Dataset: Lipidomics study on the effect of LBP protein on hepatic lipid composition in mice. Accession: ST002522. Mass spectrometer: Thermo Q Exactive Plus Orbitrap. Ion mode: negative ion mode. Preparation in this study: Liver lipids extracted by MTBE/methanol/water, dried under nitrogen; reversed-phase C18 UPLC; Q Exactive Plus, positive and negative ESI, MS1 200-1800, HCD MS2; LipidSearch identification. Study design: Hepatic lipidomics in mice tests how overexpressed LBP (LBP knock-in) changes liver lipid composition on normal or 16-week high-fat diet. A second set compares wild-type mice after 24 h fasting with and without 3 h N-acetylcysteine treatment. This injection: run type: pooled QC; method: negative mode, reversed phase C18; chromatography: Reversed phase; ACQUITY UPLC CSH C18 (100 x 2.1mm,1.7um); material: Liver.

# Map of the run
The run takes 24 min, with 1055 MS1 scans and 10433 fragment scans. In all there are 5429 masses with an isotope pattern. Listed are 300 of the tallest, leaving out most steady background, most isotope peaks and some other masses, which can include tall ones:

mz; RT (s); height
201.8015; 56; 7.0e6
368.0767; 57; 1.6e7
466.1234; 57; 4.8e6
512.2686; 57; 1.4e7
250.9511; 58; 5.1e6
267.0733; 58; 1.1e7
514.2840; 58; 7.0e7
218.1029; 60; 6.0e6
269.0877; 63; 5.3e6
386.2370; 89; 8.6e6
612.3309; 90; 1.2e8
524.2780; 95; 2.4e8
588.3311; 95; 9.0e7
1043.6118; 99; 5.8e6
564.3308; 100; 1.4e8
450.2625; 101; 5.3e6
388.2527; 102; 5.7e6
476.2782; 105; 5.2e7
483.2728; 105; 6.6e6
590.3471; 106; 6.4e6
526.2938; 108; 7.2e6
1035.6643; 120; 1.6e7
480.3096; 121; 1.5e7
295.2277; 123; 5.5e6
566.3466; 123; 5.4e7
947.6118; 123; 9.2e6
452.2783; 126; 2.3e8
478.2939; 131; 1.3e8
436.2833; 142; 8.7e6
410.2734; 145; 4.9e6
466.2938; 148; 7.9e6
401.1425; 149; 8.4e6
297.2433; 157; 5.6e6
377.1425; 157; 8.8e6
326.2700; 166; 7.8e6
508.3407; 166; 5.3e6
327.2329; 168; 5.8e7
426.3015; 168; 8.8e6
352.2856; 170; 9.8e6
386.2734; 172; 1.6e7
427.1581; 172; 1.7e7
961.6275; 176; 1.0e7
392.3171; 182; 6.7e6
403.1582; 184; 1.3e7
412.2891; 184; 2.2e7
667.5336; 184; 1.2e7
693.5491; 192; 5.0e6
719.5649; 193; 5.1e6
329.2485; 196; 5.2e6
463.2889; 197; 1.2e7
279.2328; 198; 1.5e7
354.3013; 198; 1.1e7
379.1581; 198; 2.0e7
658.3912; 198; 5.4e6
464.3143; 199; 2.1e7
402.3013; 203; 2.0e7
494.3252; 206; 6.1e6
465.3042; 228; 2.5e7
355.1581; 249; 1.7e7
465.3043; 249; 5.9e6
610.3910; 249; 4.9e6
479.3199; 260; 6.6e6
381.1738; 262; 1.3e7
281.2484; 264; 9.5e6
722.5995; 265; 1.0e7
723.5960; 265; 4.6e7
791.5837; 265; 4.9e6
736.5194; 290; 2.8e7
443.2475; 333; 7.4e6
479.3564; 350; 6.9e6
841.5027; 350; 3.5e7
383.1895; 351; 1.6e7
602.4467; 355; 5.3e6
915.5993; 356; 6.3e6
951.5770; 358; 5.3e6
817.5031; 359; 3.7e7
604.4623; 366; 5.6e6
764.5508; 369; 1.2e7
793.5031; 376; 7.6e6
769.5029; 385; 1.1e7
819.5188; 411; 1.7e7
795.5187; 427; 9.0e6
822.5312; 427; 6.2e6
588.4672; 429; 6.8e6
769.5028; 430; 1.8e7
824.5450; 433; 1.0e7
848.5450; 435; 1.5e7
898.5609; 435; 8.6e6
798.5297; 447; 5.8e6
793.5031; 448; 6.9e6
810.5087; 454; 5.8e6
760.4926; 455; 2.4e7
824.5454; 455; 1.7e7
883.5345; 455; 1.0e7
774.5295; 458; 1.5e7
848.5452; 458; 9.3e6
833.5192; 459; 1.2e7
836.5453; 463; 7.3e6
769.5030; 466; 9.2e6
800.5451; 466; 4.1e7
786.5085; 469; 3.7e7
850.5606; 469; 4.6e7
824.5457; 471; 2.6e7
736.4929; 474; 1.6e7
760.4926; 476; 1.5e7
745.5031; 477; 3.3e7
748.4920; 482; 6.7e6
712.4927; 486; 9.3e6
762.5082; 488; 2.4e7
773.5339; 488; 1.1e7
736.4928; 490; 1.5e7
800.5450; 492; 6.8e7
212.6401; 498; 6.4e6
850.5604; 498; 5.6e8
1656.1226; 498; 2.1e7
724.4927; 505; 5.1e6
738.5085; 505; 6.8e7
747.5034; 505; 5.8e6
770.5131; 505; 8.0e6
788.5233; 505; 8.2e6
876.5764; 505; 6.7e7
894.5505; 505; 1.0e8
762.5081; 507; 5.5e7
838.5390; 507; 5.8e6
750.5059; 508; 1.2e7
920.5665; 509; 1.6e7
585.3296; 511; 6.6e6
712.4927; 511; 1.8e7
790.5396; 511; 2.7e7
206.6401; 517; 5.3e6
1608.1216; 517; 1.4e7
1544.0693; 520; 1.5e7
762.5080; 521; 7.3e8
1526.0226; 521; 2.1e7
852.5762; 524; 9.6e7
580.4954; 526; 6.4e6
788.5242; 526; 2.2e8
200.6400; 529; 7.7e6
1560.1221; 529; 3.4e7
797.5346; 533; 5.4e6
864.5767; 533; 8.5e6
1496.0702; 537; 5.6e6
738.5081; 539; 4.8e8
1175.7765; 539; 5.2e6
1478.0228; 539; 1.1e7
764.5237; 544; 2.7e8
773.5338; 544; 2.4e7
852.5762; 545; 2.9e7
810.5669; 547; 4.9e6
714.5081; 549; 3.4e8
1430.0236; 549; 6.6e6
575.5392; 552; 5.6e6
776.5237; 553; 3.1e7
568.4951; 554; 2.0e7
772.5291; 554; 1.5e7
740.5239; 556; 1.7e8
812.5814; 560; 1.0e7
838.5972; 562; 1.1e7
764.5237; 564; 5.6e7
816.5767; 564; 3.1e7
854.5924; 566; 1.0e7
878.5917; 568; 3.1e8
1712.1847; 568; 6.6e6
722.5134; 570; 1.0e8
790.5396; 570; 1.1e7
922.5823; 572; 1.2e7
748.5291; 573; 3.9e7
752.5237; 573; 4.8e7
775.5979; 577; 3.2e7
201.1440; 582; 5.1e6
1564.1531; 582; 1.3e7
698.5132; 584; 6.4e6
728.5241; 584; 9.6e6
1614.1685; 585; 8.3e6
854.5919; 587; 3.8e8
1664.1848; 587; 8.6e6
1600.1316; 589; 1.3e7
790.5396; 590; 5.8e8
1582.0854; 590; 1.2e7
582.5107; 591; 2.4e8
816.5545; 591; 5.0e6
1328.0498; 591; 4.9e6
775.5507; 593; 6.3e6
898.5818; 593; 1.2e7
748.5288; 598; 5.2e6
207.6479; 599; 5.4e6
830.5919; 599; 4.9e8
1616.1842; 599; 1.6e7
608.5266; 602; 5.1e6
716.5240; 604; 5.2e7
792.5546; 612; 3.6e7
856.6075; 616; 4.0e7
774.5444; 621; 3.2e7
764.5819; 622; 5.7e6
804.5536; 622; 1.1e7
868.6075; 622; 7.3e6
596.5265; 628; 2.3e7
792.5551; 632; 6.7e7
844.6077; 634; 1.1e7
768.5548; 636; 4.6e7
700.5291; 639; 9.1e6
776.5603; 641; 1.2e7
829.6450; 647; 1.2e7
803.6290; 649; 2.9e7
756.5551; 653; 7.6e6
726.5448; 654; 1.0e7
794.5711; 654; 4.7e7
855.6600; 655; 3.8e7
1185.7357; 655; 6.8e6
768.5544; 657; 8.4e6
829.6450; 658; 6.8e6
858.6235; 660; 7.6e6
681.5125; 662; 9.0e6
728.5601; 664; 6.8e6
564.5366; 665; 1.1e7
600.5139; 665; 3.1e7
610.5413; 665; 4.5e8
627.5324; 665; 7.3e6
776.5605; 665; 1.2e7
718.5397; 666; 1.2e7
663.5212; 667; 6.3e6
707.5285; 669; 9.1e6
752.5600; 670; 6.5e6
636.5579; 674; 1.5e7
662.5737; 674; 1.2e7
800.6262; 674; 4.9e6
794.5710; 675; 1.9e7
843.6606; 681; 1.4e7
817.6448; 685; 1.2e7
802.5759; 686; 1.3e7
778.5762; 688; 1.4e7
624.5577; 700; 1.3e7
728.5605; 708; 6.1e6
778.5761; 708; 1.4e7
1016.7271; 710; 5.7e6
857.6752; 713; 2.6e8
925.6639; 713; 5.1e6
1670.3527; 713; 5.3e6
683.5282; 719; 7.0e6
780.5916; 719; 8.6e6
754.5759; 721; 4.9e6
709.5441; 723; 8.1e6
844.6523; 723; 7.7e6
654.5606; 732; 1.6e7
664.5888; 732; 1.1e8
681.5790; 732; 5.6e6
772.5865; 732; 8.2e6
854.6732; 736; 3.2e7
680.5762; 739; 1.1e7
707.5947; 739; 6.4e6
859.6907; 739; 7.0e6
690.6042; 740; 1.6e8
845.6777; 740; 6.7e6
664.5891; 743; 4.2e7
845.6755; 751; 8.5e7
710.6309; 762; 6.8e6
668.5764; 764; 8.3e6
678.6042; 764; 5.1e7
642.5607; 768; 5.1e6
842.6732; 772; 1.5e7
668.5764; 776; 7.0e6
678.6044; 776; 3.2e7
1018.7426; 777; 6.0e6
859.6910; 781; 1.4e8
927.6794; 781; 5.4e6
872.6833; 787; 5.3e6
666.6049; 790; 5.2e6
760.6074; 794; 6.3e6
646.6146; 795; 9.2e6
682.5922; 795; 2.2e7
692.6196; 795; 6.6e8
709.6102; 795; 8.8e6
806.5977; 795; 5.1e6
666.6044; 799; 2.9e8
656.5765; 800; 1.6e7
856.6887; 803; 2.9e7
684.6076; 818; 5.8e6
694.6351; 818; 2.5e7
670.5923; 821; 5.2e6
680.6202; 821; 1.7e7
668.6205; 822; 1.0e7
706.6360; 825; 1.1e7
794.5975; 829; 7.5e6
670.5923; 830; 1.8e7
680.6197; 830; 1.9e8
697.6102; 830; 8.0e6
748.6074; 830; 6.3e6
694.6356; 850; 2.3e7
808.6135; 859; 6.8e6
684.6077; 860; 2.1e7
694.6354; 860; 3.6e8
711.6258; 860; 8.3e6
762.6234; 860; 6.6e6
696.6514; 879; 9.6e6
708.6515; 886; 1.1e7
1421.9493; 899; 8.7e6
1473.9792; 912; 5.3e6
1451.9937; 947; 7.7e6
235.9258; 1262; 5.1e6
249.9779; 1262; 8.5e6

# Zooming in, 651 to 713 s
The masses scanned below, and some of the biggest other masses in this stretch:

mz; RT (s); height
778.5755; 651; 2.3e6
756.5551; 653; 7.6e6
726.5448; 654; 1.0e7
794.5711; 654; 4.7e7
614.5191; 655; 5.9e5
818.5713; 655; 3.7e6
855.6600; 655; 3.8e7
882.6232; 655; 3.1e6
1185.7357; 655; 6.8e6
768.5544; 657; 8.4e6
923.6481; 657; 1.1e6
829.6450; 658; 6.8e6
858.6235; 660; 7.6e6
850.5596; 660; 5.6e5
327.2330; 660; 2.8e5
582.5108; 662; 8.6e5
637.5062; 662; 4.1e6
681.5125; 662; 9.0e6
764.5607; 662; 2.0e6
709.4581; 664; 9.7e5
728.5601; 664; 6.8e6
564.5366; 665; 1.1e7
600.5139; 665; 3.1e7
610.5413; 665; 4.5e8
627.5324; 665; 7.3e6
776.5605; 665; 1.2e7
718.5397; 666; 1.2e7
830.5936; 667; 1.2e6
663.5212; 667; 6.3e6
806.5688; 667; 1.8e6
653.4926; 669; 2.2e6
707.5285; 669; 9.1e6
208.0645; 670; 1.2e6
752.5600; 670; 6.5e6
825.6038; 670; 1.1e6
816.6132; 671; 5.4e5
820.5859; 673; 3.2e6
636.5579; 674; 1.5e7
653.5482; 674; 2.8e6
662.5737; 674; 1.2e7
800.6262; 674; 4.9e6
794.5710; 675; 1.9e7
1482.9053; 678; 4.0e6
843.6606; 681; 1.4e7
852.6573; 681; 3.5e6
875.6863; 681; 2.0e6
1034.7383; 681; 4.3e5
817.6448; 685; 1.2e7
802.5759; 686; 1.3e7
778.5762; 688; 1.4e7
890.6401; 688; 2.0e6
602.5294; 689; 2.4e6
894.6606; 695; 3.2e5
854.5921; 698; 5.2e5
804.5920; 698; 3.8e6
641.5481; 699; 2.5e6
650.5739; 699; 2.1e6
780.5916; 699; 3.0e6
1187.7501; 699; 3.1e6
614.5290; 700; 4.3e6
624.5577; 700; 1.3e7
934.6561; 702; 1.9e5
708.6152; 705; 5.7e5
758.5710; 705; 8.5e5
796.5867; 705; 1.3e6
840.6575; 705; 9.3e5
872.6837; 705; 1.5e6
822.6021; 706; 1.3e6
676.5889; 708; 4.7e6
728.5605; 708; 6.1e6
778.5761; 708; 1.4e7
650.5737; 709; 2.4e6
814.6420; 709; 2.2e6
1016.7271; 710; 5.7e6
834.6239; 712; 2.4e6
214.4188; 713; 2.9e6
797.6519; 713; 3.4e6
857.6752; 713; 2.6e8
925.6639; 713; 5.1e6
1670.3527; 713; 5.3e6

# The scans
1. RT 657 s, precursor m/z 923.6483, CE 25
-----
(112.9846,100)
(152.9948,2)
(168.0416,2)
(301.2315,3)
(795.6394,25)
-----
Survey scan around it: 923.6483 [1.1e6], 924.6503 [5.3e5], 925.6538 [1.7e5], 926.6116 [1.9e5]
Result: Tentative composition C49H93N2NaO10P-. Another ion of the same compound would help confirm this. Confidence 0.65.
Assigned peaks:
  112.9846: C2H2NaO4-
  795.6394: C46H88N2O6P- (loss of C3H5NaO4)

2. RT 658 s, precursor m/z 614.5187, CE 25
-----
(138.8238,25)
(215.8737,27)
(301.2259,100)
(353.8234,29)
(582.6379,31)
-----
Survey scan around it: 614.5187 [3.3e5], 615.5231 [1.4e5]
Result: Likely inorganic or metal-containing ion. Confidence 0.65.

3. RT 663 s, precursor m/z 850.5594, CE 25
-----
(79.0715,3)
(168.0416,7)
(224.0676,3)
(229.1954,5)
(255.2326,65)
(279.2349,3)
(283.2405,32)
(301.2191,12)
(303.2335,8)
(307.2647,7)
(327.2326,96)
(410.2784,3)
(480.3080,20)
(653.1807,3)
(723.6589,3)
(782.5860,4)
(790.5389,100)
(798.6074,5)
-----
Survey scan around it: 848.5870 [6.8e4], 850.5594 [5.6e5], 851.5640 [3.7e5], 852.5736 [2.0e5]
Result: Lipid: PC 16:0_22:6 (C46H80NO8P, [M+HCOO]-).
Assigned peaks:
  229.1954: C17H25-
  255.2326: C16H31O2-
  303.2335: C20H31O2-
  307.2647: C20H35O2-
  327.2326: C22H31O2-
  480.3080: C23H47NO7P-
  790.5389: C45H77NO8P- (loss of C2H4O2)

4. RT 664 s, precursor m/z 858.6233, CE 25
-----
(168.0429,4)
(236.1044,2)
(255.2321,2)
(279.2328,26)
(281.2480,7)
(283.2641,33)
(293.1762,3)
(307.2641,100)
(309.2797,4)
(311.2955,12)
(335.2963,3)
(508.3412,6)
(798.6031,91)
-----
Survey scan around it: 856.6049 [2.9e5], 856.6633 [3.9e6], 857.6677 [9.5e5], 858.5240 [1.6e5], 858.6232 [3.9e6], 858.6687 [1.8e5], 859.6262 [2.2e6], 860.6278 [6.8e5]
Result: Lipid: PC 38:2 (C46H88NO8P, [M+HCOO]-).
Assigned peaks:
  279.2328: C18H31O2-
  281.2480: C18H33O2-
  283.2641: C18H35O2-
  307.2641: C20H35O2-
  309.2797: C20H37O2-
  311.2955: C20H39O2-
  508.3412: C25H51NO7P-
  798.6031: C45H85NO8P- (loss of C2H4O2)

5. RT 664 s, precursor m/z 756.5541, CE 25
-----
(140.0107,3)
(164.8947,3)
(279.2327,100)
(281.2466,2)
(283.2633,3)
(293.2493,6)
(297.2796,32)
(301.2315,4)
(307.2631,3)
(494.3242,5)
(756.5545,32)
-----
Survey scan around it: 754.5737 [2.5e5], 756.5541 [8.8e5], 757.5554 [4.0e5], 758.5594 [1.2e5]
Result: The fragments point to phosphatidylethanolamine: PE 18:2_19:0, C42H80NO8P, [M-H]-. Chain lengths come from the fragments; sn-positions and double-bond positions are open.
Assigned peaks:
  279.2327: C18H31O2-
  293.2493: C19H33O2-
  297.2796: C19H37O2-
  494.3242: C24H49NO7P-
  756.5545: C42H79NO8P- (precursor)

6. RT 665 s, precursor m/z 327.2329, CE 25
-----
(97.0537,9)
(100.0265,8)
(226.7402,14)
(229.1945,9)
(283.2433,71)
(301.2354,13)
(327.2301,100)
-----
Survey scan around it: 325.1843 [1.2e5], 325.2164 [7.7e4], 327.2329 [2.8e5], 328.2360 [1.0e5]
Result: Candidate ion formulas, none certain: C22H31O2- 0.51. Top candidate: [M-H]- of C22H32O2. Precursor loses CO2 to 283.2433.

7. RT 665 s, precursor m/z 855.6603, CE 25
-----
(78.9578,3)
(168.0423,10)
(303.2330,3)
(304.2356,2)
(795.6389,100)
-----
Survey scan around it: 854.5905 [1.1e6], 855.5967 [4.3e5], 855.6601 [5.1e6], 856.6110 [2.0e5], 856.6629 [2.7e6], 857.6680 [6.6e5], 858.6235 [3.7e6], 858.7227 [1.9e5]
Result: Lipid: SM 42:3;O2 (C47H91N2O6P, [M+HCOO]-).
Assigned peaks:
  168.0423: C4H11NO4P-
  795.6389: C46H88N2O6P- (loss of C2H4O2)

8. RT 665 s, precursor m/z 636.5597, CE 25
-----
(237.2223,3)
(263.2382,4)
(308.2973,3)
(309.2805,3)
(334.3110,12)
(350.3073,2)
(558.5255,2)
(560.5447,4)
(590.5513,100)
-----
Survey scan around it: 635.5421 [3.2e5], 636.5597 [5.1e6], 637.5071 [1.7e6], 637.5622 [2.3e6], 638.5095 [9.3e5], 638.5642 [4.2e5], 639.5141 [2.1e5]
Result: The ion is C39H74NO5-. Confidence 0.98. Likely class: Sphingolipids.
Assigned peaks:
  263.2382: C18H31O-
  334.3110: C22H40NO-
  590.5513: C38H72NO3- (loss of CH2O2)

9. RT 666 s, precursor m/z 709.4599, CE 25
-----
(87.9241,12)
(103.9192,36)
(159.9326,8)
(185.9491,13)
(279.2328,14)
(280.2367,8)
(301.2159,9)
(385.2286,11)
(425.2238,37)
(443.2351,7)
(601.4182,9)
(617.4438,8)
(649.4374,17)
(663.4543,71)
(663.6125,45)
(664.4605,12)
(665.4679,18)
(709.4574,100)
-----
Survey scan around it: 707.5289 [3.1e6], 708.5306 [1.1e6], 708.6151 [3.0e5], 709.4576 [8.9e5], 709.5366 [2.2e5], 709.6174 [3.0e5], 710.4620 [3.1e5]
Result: Precursor loses CO2 to 665.4679, CH2O2 to 663.4543, C2H4O2 to 649.4374.

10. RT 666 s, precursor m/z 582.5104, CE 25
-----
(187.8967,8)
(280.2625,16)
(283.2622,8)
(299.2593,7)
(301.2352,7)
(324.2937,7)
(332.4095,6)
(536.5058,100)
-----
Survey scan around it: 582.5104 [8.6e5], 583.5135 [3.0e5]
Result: The ion is C35H68NO5-. Confidence 0.95.
Assigned peaks:
  299.2593: C18H35O3-
  536.5058: C34H66NO3- (loss of CH2O2)

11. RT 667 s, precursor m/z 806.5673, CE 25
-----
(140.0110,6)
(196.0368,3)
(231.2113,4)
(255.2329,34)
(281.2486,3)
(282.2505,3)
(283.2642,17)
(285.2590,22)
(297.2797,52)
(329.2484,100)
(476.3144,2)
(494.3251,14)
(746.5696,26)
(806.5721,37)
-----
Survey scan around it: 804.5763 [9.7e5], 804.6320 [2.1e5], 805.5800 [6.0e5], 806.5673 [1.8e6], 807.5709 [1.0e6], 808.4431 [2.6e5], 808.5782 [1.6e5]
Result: C46H81NO8P-; most likely C46H82NO8P as [M-H]-. No structure assigned. Confidence 0.97. Likely class: Glycerophospholipids.
Assigned peaks:
  140.0110: C2H7NO4P-
  255.2329: C16H31O2-
  283.2642: C18H35O2-
  285.2590: C21H33-
  297.2797: C19H37O2-
  329.2484: C22H33O2-
  494.3251: C24H49NO7P-
  806.5721: C46H81NO8P- (precursor)

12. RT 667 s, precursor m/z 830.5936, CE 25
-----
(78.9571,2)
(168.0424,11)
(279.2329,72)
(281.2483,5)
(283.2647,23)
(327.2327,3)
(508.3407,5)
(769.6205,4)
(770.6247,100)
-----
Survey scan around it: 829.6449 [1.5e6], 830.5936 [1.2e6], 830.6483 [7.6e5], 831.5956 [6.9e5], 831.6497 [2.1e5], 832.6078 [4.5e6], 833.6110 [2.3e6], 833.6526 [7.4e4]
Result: The ion is C45H85NO10P-. Confidence 0.98. Likely class: Glycerophospholipids.
Assigned peaks:
  168.0424: C4H11NO4P-
  279.2329: C18H31O2-
  281.2483: C18H33O2-
  283.2647: C18H35O2-
  508.3407: C25H51NO7P-

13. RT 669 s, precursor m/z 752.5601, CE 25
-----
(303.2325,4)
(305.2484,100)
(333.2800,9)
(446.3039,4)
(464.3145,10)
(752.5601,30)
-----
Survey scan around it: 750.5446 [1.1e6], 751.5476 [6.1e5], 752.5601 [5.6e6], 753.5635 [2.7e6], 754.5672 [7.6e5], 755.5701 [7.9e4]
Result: C43H79NO7P-; most likely C43H80NO7P as [M-H]-. No structure assigned. Confidence 1.00. Likely class: Glycerophospholipids.
Assigned peaks:
  303.2325: C20H31O2-
  305.2484: C20H33O2-
  333.2800: C22H37O2-
  464.3145: C23H47NO6P-
  752.5601: C43H79NO7P- (precursor)

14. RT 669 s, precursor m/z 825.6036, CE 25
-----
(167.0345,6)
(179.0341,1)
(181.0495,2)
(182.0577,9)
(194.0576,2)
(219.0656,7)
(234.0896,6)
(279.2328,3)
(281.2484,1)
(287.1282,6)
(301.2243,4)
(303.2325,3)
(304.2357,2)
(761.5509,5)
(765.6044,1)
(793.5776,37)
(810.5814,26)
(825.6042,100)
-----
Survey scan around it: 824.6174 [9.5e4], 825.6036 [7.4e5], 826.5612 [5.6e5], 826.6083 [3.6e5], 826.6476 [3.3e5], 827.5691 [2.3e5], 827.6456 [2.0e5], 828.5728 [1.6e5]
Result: Precursor loses CH4O to 793.5776.

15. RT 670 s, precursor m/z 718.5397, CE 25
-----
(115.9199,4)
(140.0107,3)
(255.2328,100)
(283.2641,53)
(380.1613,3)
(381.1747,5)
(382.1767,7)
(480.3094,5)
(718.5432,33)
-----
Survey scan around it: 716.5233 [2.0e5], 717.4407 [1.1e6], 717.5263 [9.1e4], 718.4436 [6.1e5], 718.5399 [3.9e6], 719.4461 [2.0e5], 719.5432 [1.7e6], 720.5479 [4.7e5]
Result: Fragments are those of a phosphatidylethanolamine. Mass fits PE 16:0_18:0, C39H78NO8P, as [M-H]-.
Assigned peaks:
  255.2328: C16H31O2-
  283.2641: C18H35O2-
  480.3094: C23H47NO7P-
  718.5432: C39H77NO8P- (precursor)

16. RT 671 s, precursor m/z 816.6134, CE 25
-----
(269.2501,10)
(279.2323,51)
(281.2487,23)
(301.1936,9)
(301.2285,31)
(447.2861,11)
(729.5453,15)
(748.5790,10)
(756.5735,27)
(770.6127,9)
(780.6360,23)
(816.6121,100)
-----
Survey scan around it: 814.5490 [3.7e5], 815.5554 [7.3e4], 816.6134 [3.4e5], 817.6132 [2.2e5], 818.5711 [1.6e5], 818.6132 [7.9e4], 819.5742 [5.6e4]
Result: Tentative composition C45H87NO9P-.

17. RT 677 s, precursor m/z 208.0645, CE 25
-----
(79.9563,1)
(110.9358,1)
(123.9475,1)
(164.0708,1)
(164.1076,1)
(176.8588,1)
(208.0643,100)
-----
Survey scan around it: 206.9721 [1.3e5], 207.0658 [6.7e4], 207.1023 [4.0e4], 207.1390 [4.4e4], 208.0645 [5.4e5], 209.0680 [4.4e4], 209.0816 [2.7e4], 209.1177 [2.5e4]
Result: Tentative composition C7H14NO4S-. This scan alone may not settle the call.

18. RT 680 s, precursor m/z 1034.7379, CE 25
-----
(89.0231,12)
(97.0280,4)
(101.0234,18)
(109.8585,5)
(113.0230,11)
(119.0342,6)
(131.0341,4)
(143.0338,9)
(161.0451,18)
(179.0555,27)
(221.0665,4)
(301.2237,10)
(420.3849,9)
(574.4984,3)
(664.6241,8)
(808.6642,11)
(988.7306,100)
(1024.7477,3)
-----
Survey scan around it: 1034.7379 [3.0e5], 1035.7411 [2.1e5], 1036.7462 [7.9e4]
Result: Precursor loses CH2O2 to 988.7306.

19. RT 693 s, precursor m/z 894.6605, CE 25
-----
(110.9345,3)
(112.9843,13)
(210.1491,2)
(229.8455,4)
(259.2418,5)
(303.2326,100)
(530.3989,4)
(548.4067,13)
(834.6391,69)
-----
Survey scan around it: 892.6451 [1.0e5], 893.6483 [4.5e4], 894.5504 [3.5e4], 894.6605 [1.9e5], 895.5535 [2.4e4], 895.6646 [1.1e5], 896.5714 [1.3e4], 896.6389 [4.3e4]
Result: C51H93NO9P-; most likely C50H92NO7P as [M+HCOO]-. No structure assigned. Confidence 0.89. Likely class: Glycerophospholipids.
Assigned peaks:
  303.2326: C20H31O2-
  530.3989: C29H57NO5P-
  548.4067: C29H59NO6P-
  834.6391: C49H89NO7P- (loss of C2H4O2)

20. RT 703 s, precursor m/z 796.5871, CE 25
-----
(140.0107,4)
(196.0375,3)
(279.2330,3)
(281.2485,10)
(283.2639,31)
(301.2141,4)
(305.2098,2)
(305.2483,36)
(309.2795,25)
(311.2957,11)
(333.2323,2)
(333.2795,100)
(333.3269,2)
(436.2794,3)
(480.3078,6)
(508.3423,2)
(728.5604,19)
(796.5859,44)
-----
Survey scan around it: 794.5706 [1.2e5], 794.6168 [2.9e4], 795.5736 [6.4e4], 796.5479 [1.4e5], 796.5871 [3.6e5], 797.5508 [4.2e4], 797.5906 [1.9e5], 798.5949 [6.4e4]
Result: phosphatidylethanolamine; PE 40:3; C45H84NO8P; [M-H]-.
Assigned peaks:
  140.0107: C2H7NO4P-
  281.2485: C18H33O2-
  283.2639: C18H35O2-
  305.2483: C20H33O2-
  309.2795: C20H37O2-
  311.2957: C20H39O2-
  333.2795: C22H37O2-
  480.3078: C23H47NO7P-
  728.5604: C41H79NO7P- (loss of C4H4O)
  796.5859: C45H83NO8P- (precursor)

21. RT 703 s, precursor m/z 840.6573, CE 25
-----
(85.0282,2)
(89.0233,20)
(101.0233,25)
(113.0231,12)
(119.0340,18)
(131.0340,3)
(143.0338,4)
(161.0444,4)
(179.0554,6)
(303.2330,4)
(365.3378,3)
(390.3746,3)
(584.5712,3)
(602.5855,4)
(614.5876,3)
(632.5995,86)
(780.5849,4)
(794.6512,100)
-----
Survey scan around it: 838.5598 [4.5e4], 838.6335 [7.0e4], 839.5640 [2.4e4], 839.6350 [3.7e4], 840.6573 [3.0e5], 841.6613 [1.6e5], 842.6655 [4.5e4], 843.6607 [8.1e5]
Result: The ion is C48H90NO10-. Confidence 1.00.
Assigned peaks:
  119.0340: C4H7O4-
  179.0554: C6H11O6-
  632.5995: C41H78NO3-
  794.6512: C47H88NO8- (loss of CH2O2)

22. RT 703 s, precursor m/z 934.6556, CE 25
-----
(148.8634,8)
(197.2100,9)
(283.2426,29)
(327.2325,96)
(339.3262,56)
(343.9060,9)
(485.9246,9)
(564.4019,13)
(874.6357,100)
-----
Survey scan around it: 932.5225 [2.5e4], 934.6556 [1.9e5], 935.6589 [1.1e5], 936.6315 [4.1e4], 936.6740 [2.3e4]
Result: phosphatidylcholine; PC 22:0_22:6; C52H92NO8P; [M+HCOO]-.
Assigned peaks:
  283.2426: C21H31-
  327.2325: C22H31O2-
  339.3262: C22H43O2-
  564.4019: C29H59NO7P-

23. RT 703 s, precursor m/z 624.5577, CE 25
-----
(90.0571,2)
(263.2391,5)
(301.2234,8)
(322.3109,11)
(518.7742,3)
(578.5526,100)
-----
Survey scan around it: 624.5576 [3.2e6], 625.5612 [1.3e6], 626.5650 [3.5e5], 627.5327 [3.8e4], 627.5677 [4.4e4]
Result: The ion is C38H74NO5-. Confidence 0.99.
Assigned peaks:
  322.3109: C21H40NO-
  578.5526: C37H72NO3- (loss of CH2O2)

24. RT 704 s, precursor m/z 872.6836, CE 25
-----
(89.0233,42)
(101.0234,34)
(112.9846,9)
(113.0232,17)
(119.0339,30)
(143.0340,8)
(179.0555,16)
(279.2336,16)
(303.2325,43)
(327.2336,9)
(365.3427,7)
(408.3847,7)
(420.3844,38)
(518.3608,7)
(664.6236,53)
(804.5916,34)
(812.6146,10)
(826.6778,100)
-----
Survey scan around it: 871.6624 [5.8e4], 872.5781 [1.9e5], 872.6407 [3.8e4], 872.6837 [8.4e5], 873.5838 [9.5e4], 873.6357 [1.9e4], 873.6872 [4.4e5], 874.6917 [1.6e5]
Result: The ion is C49H94NO11-. Confidence 0.92.
Assigned peaks:
  101.0234: C4H5O3-
  119.0339: C4H7O4-
  143.0340: C6H7O4-
  179.0555: C6H11O6-
  279.2336: C18H31O2-
  303.2325: C20H31O2-
  327.2336: C22H31O2-
  365.3427: C24H45O2-
  408.3847: C26H50NO2-
  420.3844: C27H50NO2-
  664.6236: C42H82NO4-
  826.6778: C48H92NO9- (loss of CH2O2)

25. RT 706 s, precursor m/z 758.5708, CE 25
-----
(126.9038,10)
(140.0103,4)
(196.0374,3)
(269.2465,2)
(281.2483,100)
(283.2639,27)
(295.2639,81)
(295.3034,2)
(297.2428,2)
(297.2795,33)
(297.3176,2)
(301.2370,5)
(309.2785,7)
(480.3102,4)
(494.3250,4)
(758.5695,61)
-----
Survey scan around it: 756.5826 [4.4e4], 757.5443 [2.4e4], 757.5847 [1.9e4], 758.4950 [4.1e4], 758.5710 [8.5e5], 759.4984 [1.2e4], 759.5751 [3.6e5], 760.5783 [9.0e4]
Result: [M-H]- of PE 37:1, C42H82NO8P (rule-based lipid annotation). Sum composition; the individual chains are not resolved.
Assigned peaks:
  281.2483: C18H33O2-
  283.2639: C18H35O2-
  295.2639: C19H35O2-
  297.2795: C19H37O2-
  758.5695: C42H81NO8P- (precursor)

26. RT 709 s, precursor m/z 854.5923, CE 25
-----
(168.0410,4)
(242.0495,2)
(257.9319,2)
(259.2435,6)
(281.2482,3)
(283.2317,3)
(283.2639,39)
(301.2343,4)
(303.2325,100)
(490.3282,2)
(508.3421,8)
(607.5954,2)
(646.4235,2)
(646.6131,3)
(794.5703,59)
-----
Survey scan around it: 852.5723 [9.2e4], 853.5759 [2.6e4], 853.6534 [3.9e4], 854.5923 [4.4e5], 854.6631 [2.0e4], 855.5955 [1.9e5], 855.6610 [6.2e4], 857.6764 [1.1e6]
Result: phosphatidylcholine; PC 18:0_20:4; C46H84NO8P; [M+HCOO]-. Chain lengths come from the fragments; sn-positions and double-bond positions are open.
Assigned peaks:
  259.2435: C19H31-
  283.2639: C18H35O2-
  303.2325: C20H31O2-
  794.5703: C45H81NO8P- (loss of C2H4O2)

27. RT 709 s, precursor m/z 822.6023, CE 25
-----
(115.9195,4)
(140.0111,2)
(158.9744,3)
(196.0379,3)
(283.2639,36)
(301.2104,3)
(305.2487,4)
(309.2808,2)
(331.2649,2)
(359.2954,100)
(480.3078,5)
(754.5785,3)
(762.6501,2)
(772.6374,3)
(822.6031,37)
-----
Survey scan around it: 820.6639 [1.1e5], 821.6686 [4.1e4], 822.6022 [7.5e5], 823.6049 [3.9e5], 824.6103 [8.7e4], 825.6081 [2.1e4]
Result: Lipid: PE 18:0_24:4 (C47H86NO8P, [M-H]-).
Assigned peaks:
  283.2639: C18H35O2-
  359.2954: C24H39O2-
  480.3078: C23H47NO7P-
  822.6031: C47H85NO8P- (precursor)

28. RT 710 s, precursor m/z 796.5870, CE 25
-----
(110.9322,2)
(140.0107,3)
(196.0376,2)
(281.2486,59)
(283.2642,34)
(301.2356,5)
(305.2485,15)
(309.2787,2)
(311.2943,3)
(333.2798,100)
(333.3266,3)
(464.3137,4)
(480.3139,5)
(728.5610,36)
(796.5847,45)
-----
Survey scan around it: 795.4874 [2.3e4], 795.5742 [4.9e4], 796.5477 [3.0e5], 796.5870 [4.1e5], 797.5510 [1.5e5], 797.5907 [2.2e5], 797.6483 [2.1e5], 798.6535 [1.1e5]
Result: Lipid: PE 18:0_22:3 (C45H84NO8P, [M-H]-).
Assigned peaks:
  281.2486: C18H33O2-
  283.2642: C18H35O2-
  305.2485: C20H33O2-
  333.2798: C22H37O2-
  464.3137: C23H47NO6P-
  728.5610: C41H79NO7P- (loss of C4H4O)
  796.5847: C45H83NO8P- (precursor)

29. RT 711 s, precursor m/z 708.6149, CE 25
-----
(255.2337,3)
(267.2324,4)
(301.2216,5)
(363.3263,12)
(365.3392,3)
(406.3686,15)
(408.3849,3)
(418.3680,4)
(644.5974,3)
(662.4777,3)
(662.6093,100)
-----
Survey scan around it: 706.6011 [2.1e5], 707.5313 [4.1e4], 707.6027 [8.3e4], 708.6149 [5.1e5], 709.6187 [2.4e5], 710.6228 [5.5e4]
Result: The ion is C43H82NO6-. Confidence 0.99. Likely class: Sphingolipids.
Assigned peaks:
  363.3263: C24H43O2-
  406.3686: C26H48NO2-
  418.3680: C27H48NO2-
  662.6093: C42H80NO4- (loss of CH2O2)

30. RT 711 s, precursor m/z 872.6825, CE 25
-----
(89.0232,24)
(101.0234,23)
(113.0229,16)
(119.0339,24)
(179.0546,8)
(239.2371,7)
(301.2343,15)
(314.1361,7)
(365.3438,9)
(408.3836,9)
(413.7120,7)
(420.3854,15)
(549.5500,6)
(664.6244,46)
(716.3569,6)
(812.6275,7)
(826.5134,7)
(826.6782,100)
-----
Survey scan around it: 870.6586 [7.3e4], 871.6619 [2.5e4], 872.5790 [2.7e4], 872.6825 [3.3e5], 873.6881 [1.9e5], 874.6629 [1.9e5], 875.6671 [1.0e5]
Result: The ion is C49H94NO11-. Confidence 0.97.
Assigned peaks:
  101.0234: C4H5O3-
  239.2371: C16H31O-
  408.3836: C26H50NO2-
  420.3854: C27H50NO2-
  664.6244: C42H82NO4-
  826.6782: C48H92NO9- (loss of CH2O2)

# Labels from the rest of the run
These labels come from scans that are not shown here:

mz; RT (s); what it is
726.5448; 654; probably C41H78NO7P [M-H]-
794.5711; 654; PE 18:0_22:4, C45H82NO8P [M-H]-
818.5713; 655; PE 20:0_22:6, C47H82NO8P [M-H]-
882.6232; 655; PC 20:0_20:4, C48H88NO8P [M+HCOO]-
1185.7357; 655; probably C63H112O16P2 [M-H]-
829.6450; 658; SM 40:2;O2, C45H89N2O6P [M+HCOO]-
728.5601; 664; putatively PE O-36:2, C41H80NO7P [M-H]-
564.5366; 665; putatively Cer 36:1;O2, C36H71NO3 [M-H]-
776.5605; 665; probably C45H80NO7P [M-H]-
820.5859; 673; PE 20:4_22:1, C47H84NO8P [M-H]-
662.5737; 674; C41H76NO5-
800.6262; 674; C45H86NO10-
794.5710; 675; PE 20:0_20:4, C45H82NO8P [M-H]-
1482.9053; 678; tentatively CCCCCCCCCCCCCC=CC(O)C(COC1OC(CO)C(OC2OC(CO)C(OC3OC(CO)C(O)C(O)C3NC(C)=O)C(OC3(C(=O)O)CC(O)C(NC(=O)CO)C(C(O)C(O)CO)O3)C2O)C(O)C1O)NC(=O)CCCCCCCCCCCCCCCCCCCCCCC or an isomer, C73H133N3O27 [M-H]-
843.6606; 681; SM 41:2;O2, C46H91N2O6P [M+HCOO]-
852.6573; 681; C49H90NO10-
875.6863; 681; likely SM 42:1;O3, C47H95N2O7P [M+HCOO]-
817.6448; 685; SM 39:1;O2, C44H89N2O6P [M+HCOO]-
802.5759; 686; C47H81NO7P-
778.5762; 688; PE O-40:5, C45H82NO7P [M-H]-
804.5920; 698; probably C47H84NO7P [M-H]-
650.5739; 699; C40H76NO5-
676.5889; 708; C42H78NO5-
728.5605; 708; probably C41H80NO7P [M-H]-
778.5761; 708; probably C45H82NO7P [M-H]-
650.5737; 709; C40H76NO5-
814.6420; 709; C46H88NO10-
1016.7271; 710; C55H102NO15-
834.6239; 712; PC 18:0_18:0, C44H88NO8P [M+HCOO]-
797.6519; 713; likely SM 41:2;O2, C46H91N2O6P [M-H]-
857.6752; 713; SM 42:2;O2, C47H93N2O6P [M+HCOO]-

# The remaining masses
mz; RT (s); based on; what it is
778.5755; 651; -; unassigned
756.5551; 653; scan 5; PE 18:2_19:0, C42H80NO8P [M-H]-
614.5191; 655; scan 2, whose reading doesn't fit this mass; unassigned
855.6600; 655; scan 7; SM 42:3;O2, C47H91N2O6P [M+HCOO]-
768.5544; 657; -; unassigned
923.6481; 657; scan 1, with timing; probably [M+HCOO+HCOONa]- of the molecule that gives 855.6600 (SM 42:3;O2)
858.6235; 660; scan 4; PC 38:2, C46H88NO8P [M+HCOO]-
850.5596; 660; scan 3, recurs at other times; PC 16:0_22:6, C46H80NO8P [M+HCOO]- (perhaps background, or a peak's tail)
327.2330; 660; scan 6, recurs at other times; unassigned (perhaps background, or a peak's tail)
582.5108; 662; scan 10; C35H68NO5-
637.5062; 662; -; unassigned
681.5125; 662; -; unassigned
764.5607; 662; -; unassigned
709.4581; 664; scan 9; unassigned
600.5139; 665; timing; probably [M+Cl]- of the molecule that gives 564.5366 (putatively Cer 36:1;O2)
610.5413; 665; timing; probably [M+HCOO]- of the molecule that gives 564.5366 (putatively Cer 36:1;O2)
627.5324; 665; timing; probably [M+NO3]- of the molecule that gives 564.5366 (putatively Cer 36:1;O2)
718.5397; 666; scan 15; PE 16:0_18:0, C39H78NO8P [M-H]-
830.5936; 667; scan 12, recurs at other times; C45H85NO10P- (perhaps background, or a peak's tail)
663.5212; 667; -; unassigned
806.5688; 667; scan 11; probably C46H82NO8P [M-H]-
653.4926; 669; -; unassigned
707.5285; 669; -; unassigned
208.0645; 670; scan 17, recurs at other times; tentatively C7H14NO4S- (perhaps background, or a peak's tail)
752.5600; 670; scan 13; probably C43H80NO7P [M-H]-
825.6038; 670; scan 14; unassigned
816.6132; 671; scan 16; tentatively C45H87NO9P-
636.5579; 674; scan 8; C39H74NO5-
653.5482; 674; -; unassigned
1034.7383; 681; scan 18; unassigned
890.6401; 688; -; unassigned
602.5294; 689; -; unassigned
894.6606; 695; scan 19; probably C50H92NO7P [M+HCOO]-
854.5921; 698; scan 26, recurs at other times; PC 18:0_20:4, C46H84NO8P [M+HCOO]- (perhaps background, or a peak's tail)
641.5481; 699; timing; probably [M+NO3]- of the molecule that gives 624.5577 (C37H73NO3)
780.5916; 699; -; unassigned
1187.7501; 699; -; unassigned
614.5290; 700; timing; probably [M+Cl]- of the molecule that gives 624.5577 (C37H73NO3)
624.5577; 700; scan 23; C38H74NO5-, which with 614.5290 and 641.5481 fits [M+HCOO]- of C37H73NO3
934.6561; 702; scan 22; PC 22:0_22:6, C52H92NO8P [M+HCOO]-
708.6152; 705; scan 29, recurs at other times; C43H82NO6- (perhaps background, or a peak's tail)
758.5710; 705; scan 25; PE 37:1, C42H82NO8P [M-H]-
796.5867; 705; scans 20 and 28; PE 40:3, C45H84NO8P [M-H]-
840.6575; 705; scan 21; C48H90NO10-
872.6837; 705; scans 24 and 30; C49H94NO11-
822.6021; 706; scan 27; PE 18:0_24:4, C47H86NO8P [M-H]-
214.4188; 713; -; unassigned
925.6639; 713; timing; probably [M+HCOO+HCOONa]- of the molecule that gives 857.6752 (SM 42:2;O2)
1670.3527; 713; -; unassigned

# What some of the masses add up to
- At 655 s, 2 masses probably come from one molecule, SM 42:3;O2 (C47H91N2O6P): 855.6600 [M+HCOO]- and 923.6481 [M+HCOO+HCOONa]-.
- At 665 s, 4 masses probably come from one molecule, putatively Cer 36:1;O2 (C36H71NO3): 564.5366 [M-H]-, 610.5413 [M+HCOO]-, 600.5139 [M+Cl]- and 627.5324 [M+NO3]-.
- At 700 s, 3 masses probably come from one molecule, C37H73NO3: 624.5577 [M+HCOO]-, 614.5290 [M+Cl]- and 641.5481 [M+NO3]-.
- At 713 s, 2 masses probably come from one molecule, SM 42:2;O2 (C47H93N2O6P): 857.6752 [M+HCOO]- and 925.6639 [M+HCOO+HCOONa]-.